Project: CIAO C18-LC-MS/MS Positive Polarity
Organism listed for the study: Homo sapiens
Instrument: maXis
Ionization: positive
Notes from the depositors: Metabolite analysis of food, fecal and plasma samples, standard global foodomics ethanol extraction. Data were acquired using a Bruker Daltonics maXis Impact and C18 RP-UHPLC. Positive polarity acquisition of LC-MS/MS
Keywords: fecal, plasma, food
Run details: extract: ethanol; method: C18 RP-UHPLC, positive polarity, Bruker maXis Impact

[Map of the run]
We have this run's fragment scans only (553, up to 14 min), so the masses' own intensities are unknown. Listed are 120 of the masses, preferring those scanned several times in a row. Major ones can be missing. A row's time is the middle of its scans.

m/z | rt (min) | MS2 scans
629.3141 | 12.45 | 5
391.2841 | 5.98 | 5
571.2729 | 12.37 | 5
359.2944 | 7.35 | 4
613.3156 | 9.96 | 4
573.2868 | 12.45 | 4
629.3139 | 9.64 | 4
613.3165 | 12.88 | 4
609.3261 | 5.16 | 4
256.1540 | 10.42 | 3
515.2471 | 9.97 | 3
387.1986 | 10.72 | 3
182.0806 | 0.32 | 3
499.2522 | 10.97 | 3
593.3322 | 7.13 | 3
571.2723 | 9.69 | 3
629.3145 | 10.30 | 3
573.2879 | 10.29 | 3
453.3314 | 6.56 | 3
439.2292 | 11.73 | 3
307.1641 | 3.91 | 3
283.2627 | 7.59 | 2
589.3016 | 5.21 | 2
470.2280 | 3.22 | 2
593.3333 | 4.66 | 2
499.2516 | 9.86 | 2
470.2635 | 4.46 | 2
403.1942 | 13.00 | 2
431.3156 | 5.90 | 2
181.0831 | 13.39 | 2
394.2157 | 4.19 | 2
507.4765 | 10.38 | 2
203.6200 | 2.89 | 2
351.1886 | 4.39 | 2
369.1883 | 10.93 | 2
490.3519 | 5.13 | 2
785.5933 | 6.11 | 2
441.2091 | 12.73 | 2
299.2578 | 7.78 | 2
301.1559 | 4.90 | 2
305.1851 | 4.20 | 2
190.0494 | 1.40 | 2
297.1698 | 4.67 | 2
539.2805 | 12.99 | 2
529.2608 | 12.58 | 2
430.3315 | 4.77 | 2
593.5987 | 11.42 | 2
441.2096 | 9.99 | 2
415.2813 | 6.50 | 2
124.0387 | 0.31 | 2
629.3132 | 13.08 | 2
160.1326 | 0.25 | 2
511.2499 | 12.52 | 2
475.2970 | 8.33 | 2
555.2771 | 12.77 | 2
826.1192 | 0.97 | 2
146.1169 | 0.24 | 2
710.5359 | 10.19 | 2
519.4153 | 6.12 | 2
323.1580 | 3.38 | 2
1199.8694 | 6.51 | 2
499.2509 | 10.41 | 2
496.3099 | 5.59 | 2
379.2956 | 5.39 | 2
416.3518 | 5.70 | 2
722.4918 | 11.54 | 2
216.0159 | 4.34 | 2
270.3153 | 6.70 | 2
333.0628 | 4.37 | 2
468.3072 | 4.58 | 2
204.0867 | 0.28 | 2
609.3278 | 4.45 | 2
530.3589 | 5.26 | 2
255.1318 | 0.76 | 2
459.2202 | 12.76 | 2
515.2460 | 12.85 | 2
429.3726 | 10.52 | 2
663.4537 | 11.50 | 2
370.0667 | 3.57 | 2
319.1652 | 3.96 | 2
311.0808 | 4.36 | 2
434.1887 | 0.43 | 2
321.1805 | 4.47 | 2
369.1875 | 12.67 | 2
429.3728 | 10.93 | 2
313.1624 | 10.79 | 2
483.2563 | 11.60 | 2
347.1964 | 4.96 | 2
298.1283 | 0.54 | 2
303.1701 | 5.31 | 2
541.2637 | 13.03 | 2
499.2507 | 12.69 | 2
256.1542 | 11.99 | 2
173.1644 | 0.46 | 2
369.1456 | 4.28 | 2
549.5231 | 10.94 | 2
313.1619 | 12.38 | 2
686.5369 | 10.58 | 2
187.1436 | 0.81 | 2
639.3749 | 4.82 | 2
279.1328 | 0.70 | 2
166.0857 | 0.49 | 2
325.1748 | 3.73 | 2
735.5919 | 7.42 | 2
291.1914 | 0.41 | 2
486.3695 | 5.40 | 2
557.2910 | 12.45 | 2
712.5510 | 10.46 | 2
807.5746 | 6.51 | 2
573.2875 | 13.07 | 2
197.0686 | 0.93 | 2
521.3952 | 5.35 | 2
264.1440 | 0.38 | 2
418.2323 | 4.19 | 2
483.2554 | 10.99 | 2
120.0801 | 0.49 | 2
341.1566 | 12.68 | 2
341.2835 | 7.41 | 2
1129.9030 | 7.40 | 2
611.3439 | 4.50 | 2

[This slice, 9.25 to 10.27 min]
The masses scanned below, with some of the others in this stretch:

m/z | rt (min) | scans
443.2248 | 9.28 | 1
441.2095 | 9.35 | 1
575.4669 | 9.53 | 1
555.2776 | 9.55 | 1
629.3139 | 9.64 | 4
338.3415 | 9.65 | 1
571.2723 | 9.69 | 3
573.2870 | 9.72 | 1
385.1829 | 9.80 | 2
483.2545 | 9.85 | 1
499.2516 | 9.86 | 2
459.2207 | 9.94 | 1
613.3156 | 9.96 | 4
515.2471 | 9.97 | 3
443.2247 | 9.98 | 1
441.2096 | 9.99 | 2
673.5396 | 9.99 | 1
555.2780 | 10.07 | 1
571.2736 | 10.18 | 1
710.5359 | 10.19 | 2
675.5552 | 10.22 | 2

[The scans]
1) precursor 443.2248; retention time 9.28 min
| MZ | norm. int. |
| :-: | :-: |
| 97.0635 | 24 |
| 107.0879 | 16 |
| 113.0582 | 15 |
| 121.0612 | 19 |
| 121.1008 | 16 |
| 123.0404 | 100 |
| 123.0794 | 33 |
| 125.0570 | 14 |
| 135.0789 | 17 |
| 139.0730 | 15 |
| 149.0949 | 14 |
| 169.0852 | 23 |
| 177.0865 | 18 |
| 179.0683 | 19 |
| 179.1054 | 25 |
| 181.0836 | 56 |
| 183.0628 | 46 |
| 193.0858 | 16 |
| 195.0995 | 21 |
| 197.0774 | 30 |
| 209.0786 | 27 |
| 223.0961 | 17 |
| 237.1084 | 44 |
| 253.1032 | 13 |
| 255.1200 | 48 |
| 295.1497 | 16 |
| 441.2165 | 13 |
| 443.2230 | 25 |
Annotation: Tentative composition C20H36NaO9+. Estimated probability 0.74.
Peak assignments: 295.1497: C14H24NaO5+ (C6H12O4 lost) | 253.1032: C11H18NaO5+ (C9H18O4 lost) | 237.1084: C11H18NaO4+ | 223.0961: C12H15O4+ | 193.0858: C11H13O3+ | 183.0628: C7H12NaO4+ | 179.1054: C11H15O2+ | 169.0852: C9H13O3+ | 149.0949: C10H13O+ | 139.0730: C6H12NaO2+ | 135.0789: C9H11O+ | 125.0570: C5H10NaO2+ | 121.0612: C6H10NaO+ | 113.0582: C6H9O2+ | 97.0635: C6H9O+

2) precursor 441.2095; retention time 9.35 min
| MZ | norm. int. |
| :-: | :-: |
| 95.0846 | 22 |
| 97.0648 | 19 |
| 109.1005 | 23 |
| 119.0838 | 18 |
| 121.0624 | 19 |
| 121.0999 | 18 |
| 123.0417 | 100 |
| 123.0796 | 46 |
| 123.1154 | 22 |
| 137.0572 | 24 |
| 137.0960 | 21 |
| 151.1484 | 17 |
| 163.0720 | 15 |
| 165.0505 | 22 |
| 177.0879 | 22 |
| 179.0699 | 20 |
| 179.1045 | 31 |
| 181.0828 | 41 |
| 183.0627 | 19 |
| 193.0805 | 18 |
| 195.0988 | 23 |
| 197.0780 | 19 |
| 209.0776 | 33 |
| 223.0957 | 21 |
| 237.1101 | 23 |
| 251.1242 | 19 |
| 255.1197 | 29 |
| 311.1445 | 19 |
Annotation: By mass alone: 137.0960 C9H13O+, 109.1005 C8H13+, 97.0648 C6H9O+, 95.0846 C7H11+.

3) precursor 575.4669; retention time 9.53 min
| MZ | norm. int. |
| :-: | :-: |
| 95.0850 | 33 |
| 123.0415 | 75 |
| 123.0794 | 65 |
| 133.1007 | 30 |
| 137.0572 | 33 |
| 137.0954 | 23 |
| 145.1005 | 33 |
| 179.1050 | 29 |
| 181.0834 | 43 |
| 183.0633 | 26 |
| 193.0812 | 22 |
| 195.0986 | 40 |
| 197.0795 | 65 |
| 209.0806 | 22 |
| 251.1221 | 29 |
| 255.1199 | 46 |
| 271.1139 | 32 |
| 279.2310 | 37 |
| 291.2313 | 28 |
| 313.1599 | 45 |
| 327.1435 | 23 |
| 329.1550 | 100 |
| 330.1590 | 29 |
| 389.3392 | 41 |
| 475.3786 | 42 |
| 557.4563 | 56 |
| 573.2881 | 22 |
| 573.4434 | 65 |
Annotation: By mass alone: 145.1005 C11H13+, 137.0954 C9H13O+, 133.1007 C10H13+, 95.0850 C7H11+.

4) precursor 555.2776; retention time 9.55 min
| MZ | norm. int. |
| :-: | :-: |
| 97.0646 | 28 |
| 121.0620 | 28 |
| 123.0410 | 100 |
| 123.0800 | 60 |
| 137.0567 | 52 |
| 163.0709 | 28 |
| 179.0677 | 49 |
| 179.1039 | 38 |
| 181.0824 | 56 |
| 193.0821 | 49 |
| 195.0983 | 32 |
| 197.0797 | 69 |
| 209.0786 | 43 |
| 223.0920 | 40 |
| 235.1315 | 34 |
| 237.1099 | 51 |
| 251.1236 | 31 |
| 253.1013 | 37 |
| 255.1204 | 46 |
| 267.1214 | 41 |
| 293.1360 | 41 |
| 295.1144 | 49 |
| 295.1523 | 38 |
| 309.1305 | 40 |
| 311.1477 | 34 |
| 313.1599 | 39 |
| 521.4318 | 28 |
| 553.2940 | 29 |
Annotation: By mass alone: 97.0646 C6H9O+. Tentative formulas, best first: C26H44NaO11+, score 0.19.

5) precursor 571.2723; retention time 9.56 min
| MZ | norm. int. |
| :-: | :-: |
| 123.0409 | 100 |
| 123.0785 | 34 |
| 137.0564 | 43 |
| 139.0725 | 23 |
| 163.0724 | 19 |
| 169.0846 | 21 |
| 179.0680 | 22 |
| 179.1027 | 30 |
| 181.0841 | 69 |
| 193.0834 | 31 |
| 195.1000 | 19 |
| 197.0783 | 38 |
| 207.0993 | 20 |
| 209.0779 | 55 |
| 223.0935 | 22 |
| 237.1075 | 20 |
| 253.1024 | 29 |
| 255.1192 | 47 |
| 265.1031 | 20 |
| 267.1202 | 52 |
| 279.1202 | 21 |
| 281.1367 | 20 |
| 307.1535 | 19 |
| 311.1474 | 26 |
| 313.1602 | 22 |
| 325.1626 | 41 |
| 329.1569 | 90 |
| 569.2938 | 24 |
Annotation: No annotation.

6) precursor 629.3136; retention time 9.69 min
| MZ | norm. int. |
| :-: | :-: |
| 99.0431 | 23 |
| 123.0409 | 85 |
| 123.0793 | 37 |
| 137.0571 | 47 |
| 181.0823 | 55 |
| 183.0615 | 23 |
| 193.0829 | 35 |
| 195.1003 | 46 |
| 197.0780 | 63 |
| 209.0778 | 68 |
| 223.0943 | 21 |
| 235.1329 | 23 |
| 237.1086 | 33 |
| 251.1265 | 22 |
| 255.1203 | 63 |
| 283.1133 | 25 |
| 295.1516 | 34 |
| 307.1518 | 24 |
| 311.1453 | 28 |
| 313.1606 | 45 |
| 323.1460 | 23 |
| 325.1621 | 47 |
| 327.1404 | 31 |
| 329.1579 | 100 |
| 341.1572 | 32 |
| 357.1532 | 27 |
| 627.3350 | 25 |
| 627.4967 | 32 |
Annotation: Tentative formulas, best first: C29H50NaO13+, score 0.25.

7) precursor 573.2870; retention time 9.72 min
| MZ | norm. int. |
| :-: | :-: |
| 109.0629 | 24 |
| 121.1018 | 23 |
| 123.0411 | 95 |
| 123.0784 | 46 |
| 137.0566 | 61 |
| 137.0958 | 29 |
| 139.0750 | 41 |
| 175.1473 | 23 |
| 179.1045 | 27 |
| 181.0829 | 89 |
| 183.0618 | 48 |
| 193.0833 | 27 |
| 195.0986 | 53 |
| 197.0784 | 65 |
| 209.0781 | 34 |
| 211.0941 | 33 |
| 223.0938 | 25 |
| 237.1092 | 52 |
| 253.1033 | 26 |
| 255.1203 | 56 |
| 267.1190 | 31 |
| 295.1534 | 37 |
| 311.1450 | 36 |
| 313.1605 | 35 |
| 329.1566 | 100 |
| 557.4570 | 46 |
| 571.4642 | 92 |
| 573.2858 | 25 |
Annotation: By mass alone: 139.0750 C8H11O2+, 137.0958 C9H13O+.

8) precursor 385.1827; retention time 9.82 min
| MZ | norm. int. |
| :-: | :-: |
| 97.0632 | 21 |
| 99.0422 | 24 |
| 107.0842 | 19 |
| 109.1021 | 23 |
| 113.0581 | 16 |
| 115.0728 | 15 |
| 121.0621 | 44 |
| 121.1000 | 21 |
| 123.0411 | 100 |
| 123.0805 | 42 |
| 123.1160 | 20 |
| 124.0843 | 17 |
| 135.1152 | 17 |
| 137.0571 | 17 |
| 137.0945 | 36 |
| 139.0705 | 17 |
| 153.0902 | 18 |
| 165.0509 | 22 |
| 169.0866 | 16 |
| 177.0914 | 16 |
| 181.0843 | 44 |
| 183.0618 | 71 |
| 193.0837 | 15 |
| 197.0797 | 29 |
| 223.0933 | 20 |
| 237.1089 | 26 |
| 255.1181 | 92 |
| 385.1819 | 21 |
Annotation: By mass alone: 123.1160 C9H15+.

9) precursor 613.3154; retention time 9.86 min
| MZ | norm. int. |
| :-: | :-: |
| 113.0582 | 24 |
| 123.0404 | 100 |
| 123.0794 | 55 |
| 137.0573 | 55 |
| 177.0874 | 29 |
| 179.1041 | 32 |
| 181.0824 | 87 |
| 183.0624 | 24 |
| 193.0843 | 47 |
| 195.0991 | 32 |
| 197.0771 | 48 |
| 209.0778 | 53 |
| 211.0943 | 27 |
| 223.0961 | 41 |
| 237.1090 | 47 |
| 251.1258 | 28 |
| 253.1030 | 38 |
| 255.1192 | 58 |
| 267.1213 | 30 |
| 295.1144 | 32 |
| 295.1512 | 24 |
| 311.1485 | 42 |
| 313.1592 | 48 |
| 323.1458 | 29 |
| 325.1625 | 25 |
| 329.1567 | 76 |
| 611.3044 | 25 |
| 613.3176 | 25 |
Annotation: No confident match or formula.

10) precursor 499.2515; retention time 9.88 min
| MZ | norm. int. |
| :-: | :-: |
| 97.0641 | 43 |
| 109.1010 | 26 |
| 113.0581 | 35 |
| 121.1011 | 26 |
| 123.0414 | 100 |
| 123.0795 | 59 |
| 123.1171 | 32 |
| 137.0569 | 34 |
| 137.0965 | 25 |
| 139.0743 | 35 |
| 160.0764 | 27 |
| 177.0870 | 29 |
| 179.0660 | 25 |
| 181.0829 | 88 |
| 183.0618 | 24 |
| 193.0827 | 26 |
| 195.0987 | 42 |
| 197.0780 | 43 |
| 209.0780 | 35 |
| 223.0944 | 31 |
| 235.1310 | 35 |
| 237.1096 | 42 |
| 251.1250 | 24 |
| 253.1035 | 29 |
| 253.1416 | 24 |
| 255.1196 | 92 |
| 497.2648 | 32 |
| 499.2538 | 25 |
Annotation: Tentative composition C23H40NaO10+. Estimated probability 0.56.
Peak assignments: 499.2538: precursor | 253.1416: C14H21O4+ | 253.1035: C11H18NaO5+ | 251.1250: C12H20NaO4+ | 237.1096: C11H18NaO4+ | 235.1310: C14H19O3+ | 223.0944: C12H15O4+ | 195.0987: C9H16NaO3+ | 193.0827: C9H14NaO3+ | 183.0618: C7H12NaO4+ | 179.0660: C8H12NaO3+ | 177.0870: C9H14NaO2+ | 139.0743: C8H11O2+ | 123.1171: C9H15+ | 109.1010: C8H13+ | 97.0641: C6H9O+

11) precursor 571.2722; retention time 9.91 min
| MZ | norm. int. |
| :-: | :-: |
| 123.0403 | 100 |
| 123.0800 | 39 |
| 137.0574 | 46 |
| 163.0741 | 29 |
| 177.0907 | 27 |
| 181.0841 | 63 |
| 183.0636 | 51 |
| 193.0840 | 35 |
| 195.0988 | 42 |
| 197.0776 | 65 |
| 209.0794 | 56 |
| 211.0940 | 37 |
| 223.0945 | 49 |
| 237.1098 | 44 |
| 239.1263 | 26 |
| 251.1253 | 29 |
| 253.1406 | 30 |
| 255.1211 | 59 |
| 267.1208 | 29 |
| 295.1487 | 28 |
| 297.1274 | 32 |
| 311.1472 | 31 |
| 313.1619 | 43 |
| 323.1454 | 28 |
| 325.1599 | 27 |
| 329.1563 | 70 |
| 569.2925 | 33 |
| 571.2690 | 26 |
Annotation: Unassigned.

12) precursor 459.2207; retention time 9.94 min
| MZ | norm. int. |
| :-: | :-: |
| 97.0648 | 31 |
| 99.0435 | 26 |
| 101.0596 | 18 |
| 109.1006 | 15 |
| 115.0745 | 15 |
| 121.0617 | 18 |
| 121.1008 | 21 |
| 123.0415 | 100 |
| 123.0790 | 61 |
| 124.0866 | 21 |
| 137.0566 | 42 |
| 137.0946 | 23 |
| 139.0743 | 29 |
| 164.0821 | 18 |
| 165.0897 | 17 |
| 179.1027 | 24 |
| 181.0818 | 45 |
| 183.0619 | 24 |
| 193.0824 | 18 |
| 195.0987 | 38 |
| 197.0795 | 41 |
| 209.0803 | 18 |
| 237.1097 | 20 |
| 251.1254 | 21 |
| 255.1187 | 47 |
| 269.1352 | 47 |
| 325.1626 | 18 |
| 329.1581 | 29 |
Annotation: By mass alone: 109.1006 C8H13+, 101.0596 C5H9O2+, 99.0435 C5H7O2+, 97.0648 C6H9O+.

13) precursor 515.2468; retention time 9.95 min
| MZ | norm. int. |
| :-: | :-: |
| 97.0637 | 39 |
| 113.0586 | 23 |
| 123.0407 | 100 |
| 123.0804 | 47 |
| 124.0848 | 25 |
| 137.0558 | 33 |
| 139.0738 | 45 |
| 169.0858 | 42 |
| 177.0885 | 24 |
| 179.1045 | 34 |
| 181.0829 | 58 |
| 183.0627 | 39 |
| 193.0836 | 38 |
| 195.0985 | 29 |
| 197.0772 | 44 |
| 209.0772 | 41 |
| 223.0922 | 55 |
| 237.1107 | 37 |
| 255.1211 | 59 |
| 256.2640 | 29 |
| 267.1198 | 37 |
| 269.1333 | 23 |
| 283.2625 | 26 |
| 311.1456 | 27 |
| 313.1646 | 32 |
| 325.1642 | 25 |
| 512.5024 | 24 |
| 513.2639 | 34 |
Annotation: Tentative composition C21H35N6O9+. The call may need more than this one scan. Estimated probability 0.73.
Peak assignments: 311.1456: C12H19N6O4+ | 237.1107: C13H17O4+ | 195.0985: C7H11N6O+ | 193.0836: C9H11N3O2+• | 183.0627: C7H9N3O3+• | 179.1045: C9H13N3O+• | 177.0885: C9H11N3O+• | 169.0858: C9H13O3+ | 139.0738: C8H11O2+ | 113.0586: C6H9O2+ | 97.0637: C6H9O+

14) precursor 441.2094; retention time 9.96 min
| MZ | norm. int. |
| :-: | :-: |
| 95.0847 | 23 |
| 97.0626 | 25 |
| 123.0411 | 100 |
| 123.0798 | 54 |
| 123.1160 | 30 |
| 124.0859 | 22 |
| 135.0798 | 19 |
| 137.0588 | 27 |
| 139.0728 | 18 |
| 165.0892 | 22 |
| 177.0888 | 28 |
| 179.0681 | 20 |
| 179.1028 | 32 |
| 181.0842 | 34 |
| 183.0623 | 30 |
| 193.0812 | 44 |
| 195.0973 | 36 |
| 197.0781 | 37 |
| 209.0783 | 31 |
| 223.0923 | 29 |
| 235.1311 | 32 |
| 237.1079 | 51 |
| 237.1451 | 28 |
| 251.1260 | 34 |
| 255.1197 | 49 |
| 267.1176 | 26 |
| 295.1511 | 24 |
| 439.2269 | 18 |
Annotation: C20H34NaO9+; most likely C20H34O9 as [M+Na]+. No structure assigned. A better scan would help confirm this. Estimated probability 0.73.
Peak assignments: 295.1511: C14H24NaO5+ (C6H10O4 lost) | 251.1260: C14H19O4+ | 237.1451: C12H22NaO3+ | 237.1079: C11H18NaO4+ | 235.1311: C14H19O3+ | 223.0923: C10H16NaO4+ | 195.0973: C9H16NaO3+ | 183.0623: C7H12NaO4+ | 179.1028: C9H16NaO2+ | 165.0892: C10H13O2+ | 139.0728: C6H12NaO2+ | 135.0798: C9H11O+ | 123.1160: C9H15+ | 97.0626: C4H10NaO+ | 95.0847: C7H11+

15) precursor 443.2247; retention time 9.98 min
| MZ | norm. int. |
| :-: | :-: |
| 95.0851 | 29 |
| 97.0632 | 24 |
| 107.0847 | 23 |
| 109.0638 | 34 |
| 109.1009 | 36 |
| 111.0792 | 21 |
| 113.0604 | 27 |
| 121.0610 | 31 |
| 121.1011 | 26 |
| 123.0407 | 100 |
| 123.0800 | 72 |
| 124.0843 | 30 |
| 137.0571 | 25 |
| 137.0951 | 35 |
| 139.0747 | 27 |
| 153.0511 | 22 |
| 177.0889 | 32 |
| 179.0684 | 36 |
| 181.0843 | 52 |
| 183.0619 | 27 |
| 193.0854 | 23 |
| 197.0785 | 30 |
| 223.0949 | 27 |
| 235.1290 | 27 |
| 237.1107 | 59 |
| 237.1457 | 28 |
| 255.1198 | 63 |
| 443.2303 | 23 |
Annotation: Tentative composition C20H36NaO9+. Estimated probability 0.74.
Peak assignments: 237.1457: C12H22NaO3+ | 237.1107: C13H17O4+ | 235.1290: C12H20NaO3+ | 223.0949: C12H15O4+ | 193.0854: C11H13O3+ | 183.0619: C7H12NaO4+ | 153.0511: C6H10NaO3+ | 139.0747: C8H11O2+ | 137.0951: C9H13O+ | 121.0610: C6H10NaO+ | 111.0792: C7H11O+ | 109.1009: C8H13+ | 109.0638: C7H9O+ | 107.0847: C8H11+ | 95.0851: C7H11+

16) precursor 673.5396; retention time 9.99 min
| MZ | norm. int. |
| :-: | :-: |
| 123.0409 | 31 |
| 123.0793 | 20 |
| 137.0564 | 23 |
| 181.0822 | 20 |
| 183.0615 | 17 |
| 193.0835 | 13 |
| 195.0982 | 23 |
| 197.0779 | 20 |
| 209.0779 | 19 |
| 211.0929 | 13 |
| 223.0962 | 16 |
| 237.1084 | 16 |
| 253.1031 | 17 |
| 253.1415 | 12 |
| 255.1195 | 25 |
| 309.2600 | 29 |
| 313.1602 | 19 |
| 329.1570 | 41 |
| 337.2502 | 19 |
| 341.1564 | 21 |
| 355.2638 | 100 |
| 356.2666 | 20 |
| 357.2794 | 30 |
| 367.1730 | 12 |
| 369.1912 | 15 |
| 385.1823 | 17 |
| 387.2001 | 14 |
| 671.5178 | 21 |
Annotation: Tentative composition C42H73O6+. Another ion of the same compound would help confirm this.

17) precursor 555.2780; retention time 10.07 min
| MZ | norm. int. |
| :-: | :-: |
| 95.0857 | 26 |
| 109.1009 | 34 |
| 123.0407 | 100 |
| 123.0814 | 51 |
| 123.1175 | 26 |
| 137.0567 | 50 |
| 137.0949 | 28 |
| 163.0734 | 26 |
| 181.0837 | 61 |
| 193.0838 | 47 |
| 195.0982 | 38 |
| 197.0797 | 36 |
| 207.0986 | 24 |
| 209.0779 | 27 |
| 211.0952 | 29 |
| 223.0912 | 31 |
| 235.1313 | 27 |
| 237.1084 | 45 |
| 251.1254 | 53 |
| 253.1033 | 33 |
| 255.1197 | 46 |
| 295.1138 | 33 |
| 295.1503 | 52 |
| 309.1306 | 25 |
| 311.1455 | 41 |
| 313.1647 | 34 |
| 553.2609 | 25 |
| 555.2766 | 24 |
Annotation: By mass alone: 109.1009 C8H13+, 95.0857 C7H11+.

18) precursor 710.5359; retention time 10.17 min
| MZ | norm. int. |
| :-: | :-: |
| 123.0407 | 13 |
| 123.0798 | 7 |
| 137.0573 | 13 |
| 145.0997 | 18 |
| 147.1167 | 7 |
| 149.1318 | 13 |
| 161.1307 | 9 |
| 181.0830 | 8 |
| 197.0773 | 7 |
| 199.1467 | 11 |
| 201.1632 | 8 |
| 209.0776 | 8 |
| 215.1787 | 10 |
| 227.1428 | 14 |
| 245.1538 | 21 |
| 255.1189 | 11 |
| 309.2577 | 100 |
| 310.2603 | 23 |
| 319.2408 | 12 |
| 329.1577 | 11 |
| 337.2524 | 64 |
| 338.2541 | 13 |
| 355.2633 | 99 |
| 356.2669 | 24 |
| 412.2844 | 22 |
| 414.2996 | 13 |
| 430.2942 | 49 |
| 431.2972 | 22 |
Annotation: Tentative composition C44H72NO6+. A better scan would help confirm this.

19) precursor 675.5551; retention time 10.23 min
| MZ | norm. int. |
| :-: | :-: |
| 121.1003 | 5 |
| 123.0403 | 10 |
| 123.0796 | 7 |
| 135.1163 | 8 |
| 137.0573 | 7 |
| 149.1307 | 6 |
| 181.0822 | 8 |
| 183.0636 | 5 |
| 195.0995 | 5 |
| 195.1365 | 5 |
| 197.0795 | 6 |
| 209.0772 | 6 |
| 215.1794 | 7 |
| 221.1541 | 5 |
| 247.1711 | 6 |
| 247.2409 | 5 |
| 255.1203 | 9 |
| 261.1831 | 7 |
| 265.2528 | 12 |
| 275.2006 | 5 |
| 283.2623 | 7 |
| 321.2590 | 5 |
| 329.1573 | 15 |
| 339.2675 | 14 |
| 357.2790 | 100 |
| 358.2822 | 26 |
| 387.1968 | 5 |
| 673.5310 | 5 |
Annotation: Tentative composition C42H75O6+. A better scan would help confirm this.

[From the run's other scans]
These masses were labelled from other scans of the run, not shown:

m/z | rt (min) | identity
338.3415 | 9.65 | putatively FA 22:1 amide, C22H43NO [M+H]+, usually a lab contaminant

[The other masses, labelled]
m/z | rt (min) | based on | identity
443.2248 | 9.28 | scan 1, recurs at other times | tentatively C20H36NaO9+ (perhaps background, or a peak's tail)
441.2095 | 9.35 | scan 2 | unknown
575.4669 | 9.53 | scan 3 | unknown
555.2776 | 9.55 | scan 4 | unknown
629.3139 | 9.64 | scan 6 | unknown
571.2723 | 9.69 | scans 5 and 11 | unknown
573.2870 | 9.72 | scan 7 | unknown
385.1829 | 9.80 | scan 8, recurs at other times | unknown (perhaps background, or a peak's tail)
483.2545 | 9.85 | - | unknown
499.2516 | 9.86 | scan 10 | tentatively C23H40NaO10+
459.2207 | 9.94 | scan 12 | unknown
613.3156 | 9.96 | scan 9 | unknown
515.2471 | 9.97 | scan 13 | tentatively C21H35N6O9+
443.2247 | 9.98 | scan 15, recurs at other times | tentatively C20H36NaO9+ (perhaps background, or a peak's tail)
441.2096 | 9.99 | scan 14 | probably C20H34O9 [M+Na]+
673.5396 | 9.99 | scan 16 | tentatively C42H73O6+
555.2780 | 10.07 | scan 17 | unknown
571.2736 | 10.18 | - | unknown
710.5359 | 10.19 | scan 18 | tentatively C44H72NO6+
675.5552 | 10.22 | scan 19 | tentatively C42H75O6+